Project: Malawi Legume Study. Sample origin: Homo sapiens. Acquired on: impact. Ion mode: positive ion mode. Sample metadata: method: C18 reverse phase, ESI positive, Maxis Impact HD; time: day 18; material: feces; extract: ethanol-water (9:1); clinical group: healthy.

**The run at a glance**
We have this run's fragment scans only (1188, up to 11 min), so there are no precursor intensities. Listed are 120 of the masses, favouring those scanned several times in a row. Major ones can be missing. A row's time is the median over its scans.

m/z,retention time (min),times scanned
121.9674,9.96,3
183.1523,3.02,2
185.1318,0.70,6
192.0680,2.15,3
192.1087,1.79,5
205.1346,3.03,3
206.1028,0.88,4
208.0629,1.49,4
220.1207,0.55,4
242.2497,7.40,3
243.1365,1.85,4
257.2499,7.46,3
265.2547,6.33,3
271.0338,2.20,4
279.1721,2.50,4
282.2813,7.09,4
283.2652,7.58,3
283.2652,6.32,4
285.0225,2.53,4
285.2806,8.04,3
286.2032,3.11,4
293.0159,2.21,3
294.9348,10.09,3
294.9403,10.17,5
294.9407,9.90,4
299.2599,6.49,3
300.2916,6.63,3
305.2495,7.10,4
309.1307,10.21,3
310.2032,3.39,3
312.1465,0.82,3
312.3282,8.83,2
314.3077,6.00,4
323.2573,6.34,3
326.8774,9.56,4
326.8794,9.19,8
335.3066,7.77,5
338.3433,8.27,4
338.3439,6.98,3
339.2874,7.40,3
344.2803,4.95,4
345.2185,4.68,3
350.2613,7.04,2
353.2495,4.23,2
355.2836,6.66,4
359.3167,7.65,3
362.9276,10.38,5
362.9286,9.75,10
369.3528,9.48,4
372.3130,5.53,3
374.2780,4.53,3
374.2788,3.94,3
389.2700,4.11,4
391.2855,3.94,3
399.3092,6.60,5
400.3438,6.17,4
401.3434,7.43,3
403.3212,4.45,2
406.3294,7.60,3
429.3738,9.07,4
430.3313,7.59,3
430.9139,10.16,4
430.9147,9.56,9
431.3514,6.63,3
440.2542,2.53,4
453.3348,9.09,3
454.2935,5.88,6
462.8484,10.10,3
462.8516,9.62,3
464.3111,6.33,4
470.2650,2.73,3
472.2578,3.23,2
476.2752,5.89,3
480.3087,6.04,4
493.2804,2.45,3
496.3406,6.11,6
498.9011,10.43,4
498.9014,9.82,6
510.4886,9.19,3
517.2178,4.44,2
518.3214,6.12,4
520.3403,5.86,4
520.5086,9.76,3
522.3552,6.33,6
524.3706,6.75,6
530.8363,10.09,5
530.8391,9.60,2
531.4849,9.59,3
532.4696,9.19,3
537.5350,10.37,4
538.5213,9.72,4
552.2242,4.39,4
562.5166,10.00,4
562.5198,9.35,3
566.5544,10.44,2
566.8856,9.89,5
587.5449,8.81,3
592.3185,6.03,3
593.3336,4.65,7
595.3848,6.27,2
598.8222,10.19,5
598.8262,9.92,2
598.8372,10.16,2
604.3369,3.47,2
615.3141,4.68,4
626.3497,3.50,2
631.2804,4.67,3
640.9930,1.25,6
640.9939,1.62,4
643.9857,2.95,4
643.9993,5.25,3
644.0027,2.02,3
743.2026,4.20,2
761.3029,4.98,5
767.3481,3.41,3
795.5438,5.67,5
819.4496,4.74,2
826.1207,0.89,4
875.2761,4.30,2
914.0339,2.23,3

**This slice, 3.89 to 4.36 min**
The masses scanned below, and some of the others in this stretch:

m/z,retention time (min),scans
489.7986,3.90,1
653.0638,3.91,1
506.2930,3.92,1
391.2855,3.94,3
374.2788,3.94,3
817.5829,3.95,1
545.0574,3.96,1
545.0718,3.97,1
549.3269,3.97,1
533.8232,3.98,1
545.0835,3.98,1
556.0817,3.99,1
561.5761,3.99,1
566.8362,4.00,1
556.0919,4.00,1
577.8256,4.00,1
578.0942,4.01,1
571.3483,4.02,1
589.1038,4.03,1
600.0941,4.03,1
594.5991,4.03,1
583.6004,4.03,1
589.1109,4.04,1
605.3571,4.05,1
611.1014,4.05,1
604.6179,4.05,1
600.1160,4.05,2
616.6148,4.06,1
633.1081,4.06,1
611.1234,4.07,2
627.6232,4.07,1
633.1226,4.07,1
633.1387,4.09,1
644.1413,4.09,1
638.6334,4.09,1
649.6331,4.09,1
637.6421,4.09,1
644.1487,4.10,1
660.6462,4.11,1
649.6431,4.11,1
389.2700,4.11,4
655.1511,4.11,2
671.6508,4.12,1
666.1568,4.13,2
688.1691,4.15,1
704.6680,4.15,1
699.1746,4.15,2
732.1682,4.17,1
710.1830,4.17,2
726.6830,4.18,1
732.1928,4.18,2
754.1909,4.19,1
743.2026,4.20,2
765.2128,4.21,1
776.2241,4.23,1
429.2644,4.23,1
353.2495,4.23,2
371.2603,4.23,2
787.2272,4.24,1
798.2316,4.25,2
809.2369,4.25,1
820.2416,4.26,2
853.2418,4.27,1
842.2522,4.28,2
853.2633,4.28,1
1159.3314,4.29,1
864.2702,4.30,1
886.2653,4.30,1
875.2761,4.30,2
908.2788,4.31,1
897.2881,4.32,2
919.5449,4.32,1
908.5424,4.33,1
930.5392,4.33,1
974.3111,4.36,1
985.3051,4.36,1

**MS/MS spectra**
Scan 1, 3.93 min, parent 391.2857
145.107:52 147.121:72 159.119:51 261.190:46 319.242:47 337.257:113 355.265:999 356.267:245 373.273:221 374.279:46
Ion formula C24H39O4+; adduct and structure open. This scan alone may not settle the call. (p = 0.97).
Peak formulas, by exact mass:
373.273: C24H37O3+
355.265: C24H35O2+
319.242: C24H31+

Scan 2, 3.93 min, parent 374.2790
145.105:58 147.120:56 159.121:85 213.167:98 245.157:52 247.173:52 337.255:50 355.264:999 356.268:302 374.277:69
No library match. Tentative formulas, best first: C22H36N3O2+, score 0.43.

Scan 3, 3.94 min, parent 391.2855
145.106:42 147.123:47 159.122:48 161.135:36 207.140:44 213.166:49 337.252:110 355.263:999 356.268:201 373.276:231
Ion formula C24H39O4+; adduct and structure open. This scan alone may not settle the call. (p = 0.98).
Peak formulas, by exact mass:
373.276: C24H37O3+
355.263: C24H35O2+
337.252: C24H33O+

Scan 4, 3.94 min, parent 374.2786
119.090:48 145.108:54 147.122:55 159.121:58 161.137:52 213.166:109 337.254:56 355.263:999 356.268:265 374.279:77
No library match. Tentative formulas, best first: C22H36N3O2+, score 0.40. Small ions: 145.108 C5H13N4O+.

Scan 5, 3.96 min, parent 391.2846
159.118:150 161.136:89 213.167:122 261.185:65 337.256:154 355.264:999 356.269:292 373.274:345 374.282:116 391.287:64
[M+H-H2O]+ of C24H40O5; probably cholic acid, CC(CCC(=O)O)C1CCC2C3C(O)CC4CC(O)CCC4(C)C3CC(O)C12C or a near isomer. (p = 0.73). Class: Steroids and steroid derivatives.
Candidates, with the chance of each:
cholic acid, CC(CCC(=O)O)C1CCC2C3C(O)CC4CC(O)CCC4(C)C3CC(O)C12C as [M+H-H2O]+ 0.35
CC(CCC(=O)O)C1CCC2C3CCC4CC(O)CCC4(C)C34OC4CC12C as [M+H]+ 0.04
3beta-Hydroxy-11-oxo-5beta-cholan-24-oic Acid, CC(CCC(=O)O)C1CCC2C3CCC4CC(O)CCC4(C)C3C(=O)CC12C as [M+H]+ 0.04
CC(CCC(=O)O)C1CCC2C3C(O)CC4CC(O)CCC4(C)C3C(O)CC12C as [M+H-H2O]+ 0.04
3alpha,12alpha,15alpha-Trihydroxy-5beta-cholan-24-oic Acid, CC(CCC(=O)O)C1CC(O)C2C3CCC4CC(O)CCC4(C)C3CC(O)C12C as [M+H-H2O]+ 0.04
none of these 0.49
Peak formulas, by exact mass:
391.287: C24H39O4+ (precursor)
373.274: C24H37O3+
355.264: C24H35O2+
261.185: C17H25O2+

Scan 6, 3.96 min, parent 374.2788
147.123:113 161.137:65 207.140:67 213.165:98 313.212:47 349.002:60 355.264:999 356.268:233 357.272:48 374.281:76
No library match. Tentative formulas, best first: C22H36N3O2+, score 0.47. Small ions: 147.123 C5H15N4O+.

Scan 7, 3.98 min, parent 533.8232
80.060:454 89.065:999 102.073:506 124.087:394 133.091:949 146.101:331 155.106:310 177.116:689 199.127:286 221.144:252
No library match. No confident formula.

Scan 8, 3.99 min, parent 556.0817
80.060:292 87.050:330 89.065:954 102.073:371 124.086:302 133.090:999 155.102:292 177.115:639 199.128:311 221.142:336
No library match. No confident formula.

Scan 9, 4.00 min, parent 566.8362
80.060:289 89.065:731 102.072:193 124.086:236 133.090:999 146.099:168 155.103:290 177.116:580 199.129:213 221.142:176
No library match. No confident formula.

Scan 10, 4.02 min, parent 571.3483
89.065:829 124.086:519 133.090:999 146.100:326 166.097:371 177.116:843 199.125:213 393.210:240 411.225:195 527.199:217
Best ion formula, uncertain: C30H51O10+. This scan alone may not settle the call. Some main peaks are unassigned, so the spectrum may be mixed.

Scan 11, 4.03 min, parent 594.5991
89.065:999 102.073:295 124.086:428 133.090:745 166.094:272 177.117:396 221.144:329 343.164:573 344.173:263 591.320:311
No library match. No confident formula.

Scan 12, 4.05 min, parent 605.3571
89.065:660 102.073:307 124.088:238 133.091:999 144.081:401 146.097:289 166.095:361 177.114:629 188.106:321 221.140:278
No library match. No confident formula. Small ions: 146.097 C10H12N+, 144.081 C10H10N+.

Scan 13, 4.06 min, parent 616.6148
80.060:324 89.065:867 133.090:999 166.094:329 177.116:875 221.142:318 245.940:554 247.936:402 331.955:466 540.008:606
Likely inorganic or metal-containing ion. This scan alone may not settle the call. (p = 0.77)

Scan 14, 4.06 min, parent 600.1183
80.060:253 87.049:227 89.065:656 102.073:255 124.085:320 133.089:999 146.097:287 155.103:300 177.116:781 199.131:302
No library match. No confident formula. Small ions: 146.097 C10H12N+.

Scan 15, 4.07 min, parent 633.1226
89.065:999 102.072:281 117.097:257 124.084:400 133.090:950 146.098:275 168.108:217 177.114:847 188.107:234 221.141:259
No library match. No confident formula. Small ions: 146.098 C10H12N+.

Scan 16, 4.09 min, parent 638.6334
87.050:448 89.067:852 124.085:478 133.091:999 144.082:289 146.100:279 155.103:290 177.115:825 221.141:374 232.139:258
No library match. No confident formula. Small ions: 144.082 C10H10N+.

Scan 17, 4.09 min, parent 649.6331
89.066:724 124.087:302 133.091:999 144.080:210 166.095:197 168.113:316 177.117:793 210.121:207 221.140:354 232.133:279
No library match. No confident formula.

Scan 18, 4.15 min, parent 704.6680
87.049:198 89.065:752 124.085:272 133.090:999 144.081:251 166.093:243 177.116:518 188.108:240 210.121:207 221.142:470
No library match. No confident formula. Small ions: 144.081 C10H10N+.

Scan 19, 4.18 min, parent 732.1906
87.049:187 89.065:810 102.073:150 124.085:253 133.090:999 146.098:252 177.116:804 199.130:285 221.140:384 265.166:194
Best ion formula, uncertain: C37H34NO15+. This scan alone may not settle the call. Some main peaks are unassigned, so the spectrum may be mixed.

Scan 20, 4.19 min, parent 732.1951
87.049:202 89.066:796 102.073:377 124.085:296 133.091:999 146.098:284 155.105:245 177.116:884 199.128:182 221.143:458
Best ion formula, uncertain: C37H34NO15+. This scan alone may not settle the call. Some main peaks are unassigned, so the spectrum may be mixed.

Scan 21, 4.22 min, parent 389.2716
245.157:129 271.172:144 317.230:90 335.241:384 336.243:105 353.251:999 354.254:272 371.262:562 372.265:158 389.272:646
Ion formula C24H37O4+; adduct and structure open. This scan alone may not settle the call.

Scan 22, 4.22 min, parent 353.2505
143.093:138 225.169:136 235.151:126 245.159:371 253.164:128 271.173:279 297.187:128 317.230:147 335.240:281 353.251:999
Best ion formula, uncertain: C24H33O2+. This scan alone may not settle the call.

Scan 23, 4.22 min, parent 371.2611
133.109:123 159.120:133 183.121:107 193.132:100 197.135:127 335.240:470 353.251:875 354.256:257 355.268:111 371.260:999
Best ion formula, uncertain: C24H35O3+. This scan alone may not settle the call.

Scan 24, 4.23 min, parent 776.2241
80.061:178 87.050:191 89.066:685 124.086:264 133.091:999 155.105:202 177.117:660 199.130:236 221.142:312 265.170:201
Best ion formula, uncertain: C32H42NO21+. This scan alone may not settle the call. Some main peaks are unassigned, so the spectrum may be mixed.

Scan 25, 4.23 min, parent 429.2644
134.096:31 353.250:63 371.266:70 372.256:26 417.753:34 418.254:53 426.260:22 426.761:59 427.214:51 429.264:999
Best ion formula, uncertain: C24H38NaO5+. This scan alone may not settle the call.

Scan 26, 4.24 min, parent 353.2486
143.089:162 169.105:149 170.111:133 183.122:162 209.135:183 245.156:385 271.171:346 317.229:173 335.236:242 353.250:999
Ion formula C24H33O2+; adduct and structure open. This scan alone may not settle the call.

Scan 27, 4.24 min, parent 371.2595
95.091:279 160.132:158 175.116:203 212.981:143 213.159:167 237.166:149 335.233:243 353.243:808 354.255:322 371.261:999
Best ion formula, uncertain: C24H35O3+. Some main peaks are unassigned, so the spectrum may be mixed.

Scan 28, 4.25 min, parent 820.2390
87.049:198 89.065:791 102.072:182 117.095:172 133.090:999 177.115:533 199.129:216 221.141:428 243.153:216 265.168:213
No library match. No confident formula.

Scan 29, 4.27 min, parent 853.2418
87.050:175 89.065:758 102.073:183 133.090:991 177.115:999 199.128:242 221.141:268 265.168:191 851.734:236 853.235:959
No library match. No confident formula.

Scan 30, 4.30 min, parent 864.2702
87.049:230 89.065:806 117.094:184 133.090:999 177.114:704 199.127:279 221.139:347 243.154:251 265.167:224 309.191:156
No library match. No confident formula.

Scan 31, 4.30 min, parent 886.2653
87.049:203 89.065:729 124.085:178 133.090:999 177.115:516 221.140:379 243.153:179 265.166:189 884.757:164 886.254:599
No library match. No confident formula.

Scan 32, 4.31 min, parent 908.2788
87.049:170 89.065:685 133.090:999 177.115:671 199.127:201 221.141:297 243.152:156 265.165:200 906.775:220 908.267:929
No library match. No confident formula.

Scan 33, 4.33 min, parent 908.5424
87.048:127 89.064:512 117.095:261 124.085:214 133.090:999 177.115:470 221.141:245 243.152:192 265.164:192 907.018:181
Best ion formula, uncertain: C48H78NO15+. This scan alone may not settle the call. (p = 0.77).
Peak formulas, by exact mass:
265.164: C12H25O6+

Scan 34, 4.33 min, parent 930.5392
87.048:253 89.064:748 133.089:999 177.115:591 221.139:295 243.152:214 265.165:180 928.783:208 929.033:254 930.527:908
Best ion formula, uncertain: C47H80NO17+. This ion alone may not settle the call.

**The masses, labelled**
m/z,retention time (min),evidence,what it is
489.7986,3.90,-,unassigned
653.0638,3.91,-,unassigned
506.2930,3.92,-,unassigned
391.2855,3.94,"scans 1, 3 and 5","likely cholic acid or an isomer, C24H40O5 [M+H-H2O]+"
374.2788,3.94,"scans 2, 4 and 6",unassigned
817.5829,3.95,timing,probably [2M+H]+ of the molecule that gives 391.2855 (likely cholic acid or an isomer)
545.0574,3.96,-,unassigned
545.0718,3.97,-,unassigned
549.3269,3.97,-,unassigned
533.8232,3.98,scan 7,unassigned
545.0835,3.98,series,"probably an ethoxylated polymer, in a series with steps of C2H4O"
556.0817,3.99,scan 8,unassigned
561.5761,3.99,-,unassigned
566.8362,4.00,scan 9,unassigned
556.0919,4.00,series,"probably an ethoxylated polymer, in a series with steps of C2H4O"
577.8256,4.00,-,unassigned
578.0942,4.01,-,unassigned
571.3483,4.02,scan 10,tentatively C30H51O10+ (the spectrum may be mixed)
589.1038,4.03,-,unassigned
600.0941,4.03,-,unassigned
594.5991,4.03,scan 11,unassigned
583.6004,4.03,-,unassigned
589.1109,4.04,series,"probably an ethoxylated polymer, in a series with steps of C2H4O"
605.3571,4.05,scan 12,unassigned
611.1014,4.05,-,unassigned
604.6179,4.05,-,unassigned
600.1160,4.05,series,"probably an ethoxylated polymer, in a series with steps of C2H4O"
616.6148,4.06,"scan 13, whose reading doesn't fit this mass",unassigned
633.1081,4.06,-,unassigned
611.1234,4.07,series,"probably an ethoxylated polymer, in a series with steps of C2H4O"
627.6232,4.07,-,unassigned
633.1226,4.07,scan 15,unassigned
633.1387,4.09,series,"probably an ethoxylated polymer, in a series with steps of C2H4O"
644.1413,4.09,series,"probably an ethoxylated polymer, in a series with steps of C2H4O"
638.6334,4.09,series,"probably an ethoxylated polymer, in a series with steps of C2H4O"
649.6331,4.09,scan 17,unassigned
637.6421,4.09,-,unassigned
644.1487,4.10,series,"probably an ethoxylated polymer, in a series with steps of C2H4O"
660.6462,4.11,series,"probably an ethoxylated polymer, in a series with steps of C2H4O"
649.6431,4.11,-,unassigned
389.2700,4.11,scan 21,probably C24H37O4+
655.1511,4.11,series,"probably an ethoxylated polymer, in a series with steps of C2H4O"
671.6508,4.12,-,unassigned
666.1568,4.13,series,"probably an ethoxylated polymer, in a series with steps of C2H4O"
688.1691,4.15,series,"probably an ethoxylated polymer, in a series with steps of C2H4O"
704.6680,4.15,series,"probably an ethoxylated polymer, in a series with steps of C2H4O"
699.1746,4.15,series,"probably an ethoxylated polymer, in a series with steps of C2H4O"
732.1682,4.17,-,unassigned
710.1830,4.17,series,"probably an ethoxylated polymer, in a series with steps of C2H4O"
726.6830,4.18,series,"probably an ethoxylated polymer, in a series with steps of C2H4O"
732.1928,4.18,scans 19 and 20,"tentatively C37H34NO15+ (the spectrum may be mixed), in a PEG-type series, so probably a contaminant"
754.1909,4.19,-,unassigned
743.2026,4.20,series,"probably an ethoxylated polymer, in a series with steps of C2H4O"
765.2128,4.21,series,"probably an ethoxylated polymer, in a series with steps of C2H4O"
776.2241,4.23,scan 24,"tentatively C32H42NO21+ (the spectrum may be mixed), in a PEG-type series, so probably a contaminant"
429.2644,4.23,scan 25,tentatively C24H38NaO5+
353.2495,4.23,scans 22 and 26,tentatively C24H33O2+
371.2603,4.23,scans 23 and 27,tentatively C24H35O3+
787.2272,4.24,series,"probably an ethoxylated polymer, in a series with steps of C2H4O"
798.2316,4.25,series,"probably an ethoxylated polymer, in a series with steps of C2H4O"
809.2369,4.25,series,"probably an ethoxylated polymer, in a series with steps of C2H4O"
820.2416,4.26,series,"probably an ethoxylated polymer, in a series with steps of C2H4O"
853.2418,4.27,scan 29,unassigned
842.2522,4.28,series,"probably an ethoxylated polymer, in a series with steps of C2H4O"
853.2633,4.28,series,"probably an ethoxylated polymer, in a series with steps of C2H4O"
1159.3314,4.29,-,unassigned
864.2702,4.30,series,"probably an ethoxylated polymer, in a series with steps of C2H4O"
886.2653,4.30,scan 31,unassigned
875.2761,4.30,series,"probably an ethoxylated polymer, in a series with steps of C2H4O"
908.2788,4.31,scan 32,unassigned
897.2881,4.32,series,"probably an ethoxylated polymer, in a series with steps of C2H4O"
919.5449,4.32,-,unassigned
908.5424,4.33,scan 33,tentatively C48H78NO15+
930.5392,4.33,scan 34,tentatively C47H80NO17+
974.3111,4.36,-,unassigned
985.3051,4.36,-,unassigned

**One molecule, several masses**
- At 3.94 min, 2 masses probably come from one molecule, likely cholic acid or an isomer (C24H40O5): 391.2855 [M+H-H2O]+ and 817.5829 [2M+H]+.